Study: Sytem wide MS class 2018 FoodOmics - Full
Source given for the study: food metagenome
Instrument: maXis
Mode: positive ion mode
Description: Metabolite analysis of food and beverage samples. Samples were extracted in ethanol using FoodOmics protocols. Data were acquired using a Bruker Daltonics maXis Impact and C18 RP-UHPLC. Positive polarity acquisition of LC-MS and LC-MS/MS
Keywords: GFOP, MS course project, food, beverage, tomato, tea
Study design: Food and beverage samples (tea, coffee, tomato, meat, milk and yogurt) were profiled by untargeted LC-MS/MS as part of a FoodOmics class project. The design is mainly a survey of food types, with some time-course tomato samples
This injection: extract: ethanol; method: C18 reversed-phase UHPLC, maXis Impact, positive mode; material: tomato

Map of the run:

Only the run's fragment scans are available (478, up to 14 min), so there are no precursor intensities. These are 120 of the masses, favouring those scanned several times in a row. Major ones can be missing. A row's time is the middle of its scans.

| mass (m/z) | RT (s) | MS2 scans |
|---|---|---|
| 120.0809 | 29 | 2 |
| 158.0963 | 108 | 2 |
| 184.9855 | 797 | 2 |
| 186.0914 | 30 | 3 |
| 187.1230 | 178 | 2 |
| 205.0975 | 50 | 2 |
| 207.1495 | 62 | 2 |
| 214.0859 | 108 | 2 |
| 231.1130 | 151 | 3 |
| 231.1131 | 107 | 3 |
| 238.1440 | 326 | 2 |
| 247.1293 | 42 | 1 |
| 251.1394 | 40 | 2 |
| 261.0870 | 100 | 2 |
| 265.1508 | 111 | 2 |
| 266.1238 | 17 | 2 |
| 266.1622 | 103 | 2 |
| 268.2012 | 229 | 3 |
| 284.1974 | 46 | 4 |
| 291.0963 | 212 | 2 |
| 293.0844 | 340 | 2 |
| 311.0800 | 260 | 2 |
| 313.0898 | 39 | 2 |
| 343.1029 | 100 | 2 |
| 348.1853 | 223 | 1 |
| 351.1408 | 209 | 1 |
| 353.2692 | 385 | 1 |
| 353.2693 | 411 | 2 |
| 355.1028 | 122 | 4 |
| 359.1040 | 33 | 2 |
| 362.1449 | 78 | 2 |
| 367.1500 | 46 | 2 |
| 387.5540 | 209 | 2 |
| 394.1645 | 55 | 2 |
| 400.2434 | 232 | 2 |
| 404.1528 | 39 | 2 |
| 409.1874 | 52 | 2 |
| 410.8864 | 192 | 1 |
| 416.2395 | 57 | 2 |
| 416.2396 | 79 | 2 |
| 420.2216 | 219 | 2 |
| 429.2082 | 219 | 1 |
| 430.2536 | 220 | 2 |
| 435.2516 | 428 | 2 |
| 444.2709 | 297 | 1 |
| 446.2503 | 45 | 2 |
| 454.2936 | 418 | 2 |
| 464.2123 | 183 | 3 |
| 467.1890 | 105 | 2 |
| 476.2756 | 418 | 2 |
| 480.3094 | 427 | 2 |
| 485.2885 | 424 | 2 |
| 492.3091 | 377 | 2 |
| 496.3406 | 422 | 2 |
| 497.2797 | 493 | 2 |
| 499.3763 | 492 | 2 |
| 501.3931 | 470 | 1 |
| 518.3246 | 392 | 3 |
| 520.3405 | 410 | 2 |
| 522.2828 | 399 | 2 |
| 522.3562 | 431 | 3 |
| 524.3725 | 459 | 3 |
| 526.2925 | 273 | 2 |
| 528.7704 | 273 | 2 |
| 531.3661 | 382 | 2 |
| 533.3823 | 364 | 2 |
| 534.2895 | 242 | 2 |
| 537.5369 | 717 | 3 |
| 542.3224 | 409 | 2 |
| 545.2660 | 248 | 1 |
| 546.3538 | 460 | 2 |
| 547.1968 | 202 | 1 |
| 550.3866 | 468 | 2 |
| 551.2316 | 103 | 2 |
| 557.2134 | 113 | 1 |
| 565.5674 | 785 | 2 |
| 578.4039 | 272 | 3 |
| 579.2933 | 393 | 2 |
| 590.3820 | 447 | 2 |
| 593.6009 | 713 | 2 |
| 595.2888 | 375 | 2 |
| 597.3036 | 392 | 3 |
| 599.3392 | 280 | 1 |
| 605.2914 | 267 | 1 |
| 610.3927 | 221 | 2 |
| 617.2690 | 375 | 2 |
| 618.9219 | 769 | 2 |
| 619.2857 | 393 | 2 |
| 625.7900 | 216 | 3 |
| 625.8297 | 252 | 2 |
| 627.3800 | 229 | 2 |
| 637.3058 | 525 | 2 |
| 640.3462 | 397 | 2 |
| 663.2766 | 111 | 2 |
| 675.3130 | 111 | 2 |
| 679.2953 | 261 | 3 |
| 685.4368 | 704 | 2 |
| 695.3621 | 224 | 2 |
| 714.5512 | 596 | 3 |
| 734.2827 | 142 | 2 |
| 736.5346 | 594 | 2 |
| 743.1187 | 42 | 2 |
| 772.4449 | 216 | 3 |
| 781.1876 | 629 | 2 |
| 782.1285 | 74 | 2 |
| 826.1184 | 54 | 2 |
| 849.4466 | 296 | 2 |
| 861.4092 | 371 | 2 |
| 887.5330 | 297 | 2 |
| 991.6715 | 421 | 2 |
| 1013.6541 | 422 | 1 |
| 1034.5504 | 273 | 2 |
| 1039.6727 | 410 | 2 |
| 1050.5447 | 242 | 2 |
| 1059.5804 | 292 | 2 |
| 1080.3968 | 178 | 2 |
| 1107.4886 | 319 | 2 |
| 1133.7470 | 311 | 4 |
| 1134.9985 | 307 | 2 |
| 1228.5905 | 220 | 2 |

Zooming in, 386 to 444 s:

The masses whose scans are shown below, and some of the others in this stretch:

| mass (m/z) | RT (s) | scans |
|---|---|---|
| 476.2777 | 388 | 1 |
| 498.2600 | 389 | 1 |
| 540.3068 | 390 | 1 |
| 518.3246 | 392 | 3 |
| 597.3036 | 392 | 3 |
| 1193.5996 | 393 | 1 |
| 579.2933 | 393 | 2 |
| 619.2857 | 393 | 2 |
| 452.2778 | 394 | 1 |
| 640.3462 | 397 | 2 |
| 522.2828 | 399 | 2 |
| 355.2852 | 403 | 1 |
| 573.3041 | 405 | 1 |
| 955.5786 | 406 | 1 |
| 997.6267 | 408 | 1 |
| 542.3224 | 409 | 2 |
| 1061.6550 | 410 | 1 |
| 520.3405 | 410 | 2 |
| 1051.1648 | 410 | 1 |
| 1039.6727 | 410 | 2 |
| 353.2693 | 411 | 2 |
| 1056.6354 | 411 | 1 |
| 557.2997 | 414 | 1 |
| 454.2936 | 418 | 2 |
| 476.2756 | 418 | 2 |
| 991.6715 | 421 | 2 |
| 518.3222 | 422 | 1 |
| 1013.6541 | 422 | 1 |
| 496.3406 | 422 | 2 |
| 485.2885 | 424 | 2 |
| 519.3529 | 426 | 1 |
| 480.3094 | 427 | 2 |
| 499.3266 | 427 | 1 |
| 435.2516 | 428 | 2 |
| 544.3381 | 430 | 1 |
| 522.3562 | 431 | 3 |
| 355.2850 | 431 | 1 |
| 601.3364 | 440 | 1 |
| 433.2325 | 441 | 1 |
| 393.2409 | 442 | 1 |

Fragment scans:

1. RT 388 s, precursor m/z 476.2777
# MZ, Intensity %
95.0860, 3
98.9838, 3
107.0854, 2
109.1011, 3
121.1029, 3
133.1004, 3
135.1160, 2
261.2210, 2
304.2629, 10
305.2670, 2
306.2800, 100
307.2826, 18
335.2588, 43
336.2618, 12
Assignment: lysophosphatidylethanolamine; LPE 18:3; C23H42NO7P; [M+H]+. Double-bond position and branching are not determined.

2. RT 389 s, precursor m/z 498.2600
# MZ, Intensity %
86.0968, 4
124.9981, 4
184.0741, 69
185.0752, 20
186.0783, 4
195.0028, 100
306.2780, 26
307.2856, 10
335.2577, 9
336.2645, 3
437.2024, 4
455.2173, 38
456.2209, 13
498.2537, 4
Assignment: Comes out with scan 1, and the two masses fit one molecule, C23H42NO7P, as [M+H]+ there and [M+Na]+ here. A weak lead: LPE 18:3, C23H42NO7P, [M+Na]+. (p = 0.58)

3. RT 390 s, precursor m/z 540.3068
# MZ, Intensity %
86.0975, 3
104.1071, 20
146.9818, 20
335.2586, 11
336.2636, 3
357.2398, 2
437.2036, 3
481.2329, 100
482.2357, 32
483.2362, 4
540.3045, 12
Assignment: Likely formula C26H48NO7P ([M+Na]+, ion C26H48NNaO7P+). (p = 0.96) Likely class: Glycerophospholipids.

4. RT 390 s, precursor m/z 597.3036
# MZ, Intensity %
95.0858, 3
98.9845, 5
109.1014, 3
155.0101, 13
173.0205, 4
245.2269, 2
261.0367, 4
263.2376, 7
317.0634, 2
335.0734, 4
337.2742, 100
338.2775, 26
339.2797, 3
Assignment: A weak lead: LPI 18:2, C27H49O12P, [M+H]+. (p = 0.67)

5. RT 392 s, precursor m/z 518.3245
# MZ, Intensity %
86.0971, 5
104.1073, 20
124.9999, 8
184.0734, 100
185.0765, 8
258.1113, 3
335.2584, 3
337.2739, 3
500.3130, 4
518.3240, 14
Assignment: Elutes with scan 3, and together they fit one molecule, C26H48NO7P, as [M+Na]+ there and [M+H]+ here. Fragments are those of a lysophosphatidylcholine. Mass fits LPC 18:3, C26H48NO7P, as [M+H]+.

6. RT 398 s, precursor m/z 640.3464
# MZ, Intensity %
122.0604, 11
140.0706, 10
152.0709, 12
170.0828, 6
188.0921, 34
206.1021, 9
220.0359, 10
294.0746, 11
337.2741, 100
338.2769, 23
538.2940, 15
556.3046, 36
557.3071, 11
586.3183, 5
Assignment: Likely formula C29H54NO12P ([M+H]+, ion C29H55NO12P+). (p = 0.98). Likely class: Glycerophospholipids.
Possible structures for C29H54NO12P [M+H]+ (probability): CCCCCC=CCC=CCCCCCCCC(=O)OCC(O)COP(=O)(O)OCCNCC1(O)OCC(O)C(O)C1O, p=0.44 | CCCCCC=CCC=CCCCCCCCC(=O)OC(CO)COP(=O)(O)OCCNCC1(O)OCC(O)C(O)C1O, p=0.27 | Hexosyl LPE 18:2, CCCCCC=CCC=CCCCCCCCC(=O)OC(CO)COP(=O)(O)OCCNC1OC(CO)C(O)C(O)C1O, p=0.06 | none of these, p=0.23

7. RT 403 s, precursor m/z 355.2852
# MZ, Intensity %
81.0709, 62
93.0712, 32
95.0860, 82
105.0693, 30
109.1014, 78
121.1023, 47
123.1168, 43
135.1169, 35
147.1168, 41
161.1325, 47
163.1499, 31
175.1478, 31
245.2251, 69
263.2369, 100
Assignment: Likely formula C21H38O4 ([M+H]+, ion C21H39O4+). (p = 0.94)

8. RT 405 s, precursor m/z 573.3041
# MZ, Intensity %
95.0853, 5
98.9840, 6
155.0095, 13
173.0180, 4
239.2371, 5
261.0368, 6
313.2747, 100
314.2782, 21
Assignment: Probably LPI 16:0, C25H49O12P, as [M+H]+. (p = 0.90)

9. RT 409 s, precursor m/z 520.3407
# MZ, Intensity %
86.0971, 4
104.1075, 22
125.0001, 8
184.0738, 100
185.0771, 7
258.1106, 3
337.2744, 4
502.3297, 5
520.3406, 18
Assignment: Level 3: LPC 18:2 | C26H50NO7P | [M+H]+.

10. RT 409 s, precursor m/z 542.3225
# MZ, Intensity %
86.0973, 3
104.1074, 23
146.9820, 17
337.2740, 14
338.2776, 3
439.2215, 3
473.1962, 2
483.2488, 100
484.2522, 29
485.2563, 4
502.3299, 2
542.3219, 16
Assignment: Appears at about the same time as scan 9, and the two masses fit one molecule, C26H50NO7P, as [M+H]+ there and [M+Na]+ here. So this ion is probably C26H50NNaO7P+.

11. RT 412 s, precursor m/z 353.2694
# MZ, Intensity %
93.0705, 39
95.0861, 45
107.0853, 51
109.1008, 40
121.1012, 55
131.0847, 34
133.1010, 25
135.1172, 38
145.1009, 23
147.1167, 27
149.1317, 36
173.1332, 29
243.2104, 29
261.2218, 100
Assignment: [M+H]+ of MG 18:3, C21H36O4. (p = 0.92)

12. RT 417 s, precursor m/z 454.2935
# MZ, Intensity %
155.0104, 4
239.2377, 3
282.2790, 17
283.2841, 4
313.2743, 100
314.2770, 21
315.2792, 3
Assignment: lysophosphatidylethanolamine; LPE 16:0; C21H44NO7P; [M+H]+. The spectrum gives chain length, not branching or attachment site.

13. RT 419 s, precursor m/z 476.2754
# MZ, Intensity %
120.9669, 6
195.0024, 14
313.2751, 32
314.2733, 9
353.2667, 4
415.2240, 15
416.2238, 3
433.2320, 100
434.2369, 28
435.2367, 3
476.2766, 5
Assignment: Elutes with scan 12, and the two masses fit one molecule, C21H44NO7P, as [M+H]+ there and [M+Na]+ here. C21H44NO7P, seen as [M+Na]+: LPE 16:0. The spectrum gives chain length, not branching or attachment site. (lysophosphatidylethanolamine)

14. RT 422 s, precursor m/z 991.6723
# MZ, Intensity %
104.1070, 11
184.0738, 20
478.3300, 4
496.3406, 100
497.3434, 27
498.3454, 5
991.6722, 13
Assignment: Ion formula C48H101N2O14P2+; adduct and structure open. (p = 0.98) Likely class: Glycerophospholipids.

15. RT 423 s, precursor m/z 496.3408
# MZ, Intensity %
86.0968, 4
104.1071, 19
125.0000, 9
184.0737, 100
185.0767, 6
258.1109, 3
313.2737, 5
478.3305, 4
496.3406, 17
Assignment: Fragments are those of a lysophosphatidylcholine. Mass fits LPC 16:0, C24H50NO7P, as [M+H]+. The spectrum gives chain length, not branching or attachment site.

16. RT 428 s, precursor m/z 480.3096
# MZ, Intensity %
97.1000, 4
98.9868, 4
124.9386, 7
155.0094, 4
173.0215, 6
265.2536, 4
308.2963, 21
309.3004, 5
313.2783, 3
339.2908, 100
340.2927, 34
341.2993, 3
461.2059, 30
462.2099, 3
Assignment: LPE 18:1, C23H46NO7P, [M+H]+; lysophosphatidylethanolamine by its class-specific fragments. Double-bond position and branching are not determined.

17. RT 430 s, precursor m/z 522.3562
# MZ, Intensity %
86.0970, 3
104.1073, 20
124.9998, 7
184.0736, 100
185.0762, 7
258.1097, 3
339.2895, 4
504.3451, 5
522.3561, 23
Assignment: lysophosphatidylcholine; LPC 18:1; C26H52NO7P; [M+H]+.

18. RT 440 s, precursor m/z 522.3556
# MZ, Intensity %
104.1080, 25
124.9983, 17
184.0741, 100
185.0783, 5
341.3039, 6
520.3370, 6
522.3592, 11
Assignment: Fragments are those of a lysophosphatidylcholine. Mass fits LPC 18:1, C26H52NO7P, as [M+H]+. The chain is known only by its carbons and double bonds.

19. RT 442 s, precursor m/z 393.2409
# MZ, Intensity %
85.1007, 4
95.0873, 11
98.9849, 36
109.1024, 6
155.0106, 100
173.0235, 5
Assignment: Ion formula C19H38O6P+; adduct and structure open. (p = 0.99)

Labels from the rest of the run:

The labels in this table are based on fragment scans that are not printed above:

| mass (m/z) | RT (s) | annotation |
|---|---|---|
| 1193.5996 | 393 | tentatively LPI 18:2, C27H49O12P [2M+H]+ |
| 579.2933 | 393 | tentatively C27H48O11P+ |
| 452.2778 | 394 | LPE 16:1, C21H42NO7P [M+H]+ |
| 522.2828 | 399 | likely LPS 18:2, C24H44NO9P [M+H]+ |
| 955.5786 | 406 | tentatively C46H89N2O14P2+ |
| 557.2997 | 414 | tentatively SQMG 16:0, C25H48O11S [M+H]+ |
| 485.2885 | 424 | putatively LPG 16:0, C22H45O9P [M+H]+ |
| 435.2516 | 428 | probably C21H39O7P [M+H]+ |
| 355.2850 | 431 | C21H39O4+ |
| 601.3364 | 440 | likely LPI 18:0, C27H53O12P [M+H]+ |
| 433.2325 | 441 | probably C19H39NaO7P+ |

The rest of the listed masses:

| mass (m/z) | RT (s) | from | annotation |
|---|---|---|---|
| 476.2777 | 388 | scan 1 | LPE 18:3, C23H42NO7P [M+H]+ |
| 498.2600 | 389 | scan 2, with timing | probably [M+Na]+ of the molecule that gives 476.2777 (LPE 18:3) |
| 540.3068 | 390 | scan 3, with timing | probably [M+Na]+ of the molecule that gives 518.3246 (LPC 18:3) |
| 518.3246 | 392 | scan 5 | LPC 18:3, C26H48NO7P [M+H]+ |
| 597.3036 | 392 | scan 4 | tentatively LPI 18:2, C27H49O12P [M+H]+ |
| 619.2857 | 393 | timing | probably [M+Na]+ of the molecule that gives 597.3036 (tentatively LPI 18:2) |
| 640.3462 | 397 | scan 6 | probably C29H54NO12P [M+H]+ |
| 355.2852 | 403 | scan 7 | probably C21H38O4 [M+H]+ |
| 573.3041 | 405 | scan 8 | likely LPI 16:0, C25H49O12P [M+H]+ |
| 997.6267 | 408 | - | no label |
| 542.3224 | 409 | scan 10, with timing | probably [M+Na]+ of the molecule that gives 520.3405 (LPC 18:2) |
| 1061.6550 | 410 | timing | probably [2M+Na]+ of the molecule that gives 520.3405 (LPC 18:2) |
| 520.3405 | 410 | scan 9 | LPC 18:2, C26H50NO7P [M+H]+ |
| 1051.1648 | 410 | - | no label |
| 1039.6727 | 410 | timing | probably [2M+H]+ of the molecule that gives 520.3405 (LPC 18:2) |
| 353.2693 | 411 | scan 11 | MG 18:3, C21H36O4 [M+H]+ |
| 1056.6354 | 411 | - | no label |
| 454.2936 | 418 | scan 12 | LPE 16:0, C21H44NO7P [M+H]+ |
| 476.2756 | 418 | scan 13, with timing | probably [M+Na]+ of the molecule that gives 454.2936 (LPE 16:0) |
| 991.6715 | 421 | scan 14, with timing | probably [2M+H]+ of the molecule that gives 496.3406 (LPC 16:0) |
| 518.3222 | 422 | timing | probably [M+Na]+ of the molecule that gives 496.3406 (LPC 16:0) |
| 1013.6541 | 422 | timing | probably [2M+Na]+ of the molecule that gives 496.3406 (LPC 16:0) |
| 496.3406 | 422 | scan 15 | LPC 16:0, C24H50NO7P [M+H]+ |
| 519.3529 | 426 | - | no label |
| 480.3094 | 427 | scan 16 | LPE 18:1, C23H46NO7P [M+H]+ |
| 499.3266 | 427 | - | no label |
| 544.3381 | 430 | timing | probably [M+Na]+ of the molecule that gives 522.3562 (LPC 18:1) |
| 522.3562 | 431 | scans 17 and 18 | LPC 18:1, C26H52NO7P [M+H]+ |
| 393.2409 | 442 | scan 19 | C19H38O6P+ |

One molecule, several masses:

- At 388 s, 2 masses probably come from one molecule, LPE 18:3 (C23H42NO7P): 476.2777 [M+H]+ and 498.2600 [M+Na]+.
- At 392 s, 2 masses probably come from one molecule, LPC 18:3 (C26H48NO7P): 518.3246 [M+H]+ and 540.3068 [M+Na]+.
- At 392 s, 2 masses probably come from one molecule, tentatively LPI 18:2 (C27H49O12P): 597.3036 [M+H]+ and 619.2857 [M+Na]+.
- At 410 s, 4 masses probably come from one molecule, LPC 18:2 (C26H50NO7P): 520.3405 [M+H]+, 542.3224 [M+Na]+, 1039.6727 [2M+H]+ and 1061.6550 [2M+Na]+.
- At 418 s, 2 masses probably come from one molecule, LPE 16:0 (C21H44NO7P): 454.2936 [M+H]+ and 476.2756 [M+Na]+.
- At 422 s, 4 masses probably come from one molecule, LPC 16:0 (C24H50NO7P): 496.3406 [M+H]+, 518.3222 [M+Na]+, 991.6715 [2M+H]+ and 1013.6541 [2M+Na]+.
- At 431 s, 2 masses probably come from one molecule, LPC 18:1 (C26H52NO7P): 522.3562 [M+H]+ and 544.3381 [M+Na]+.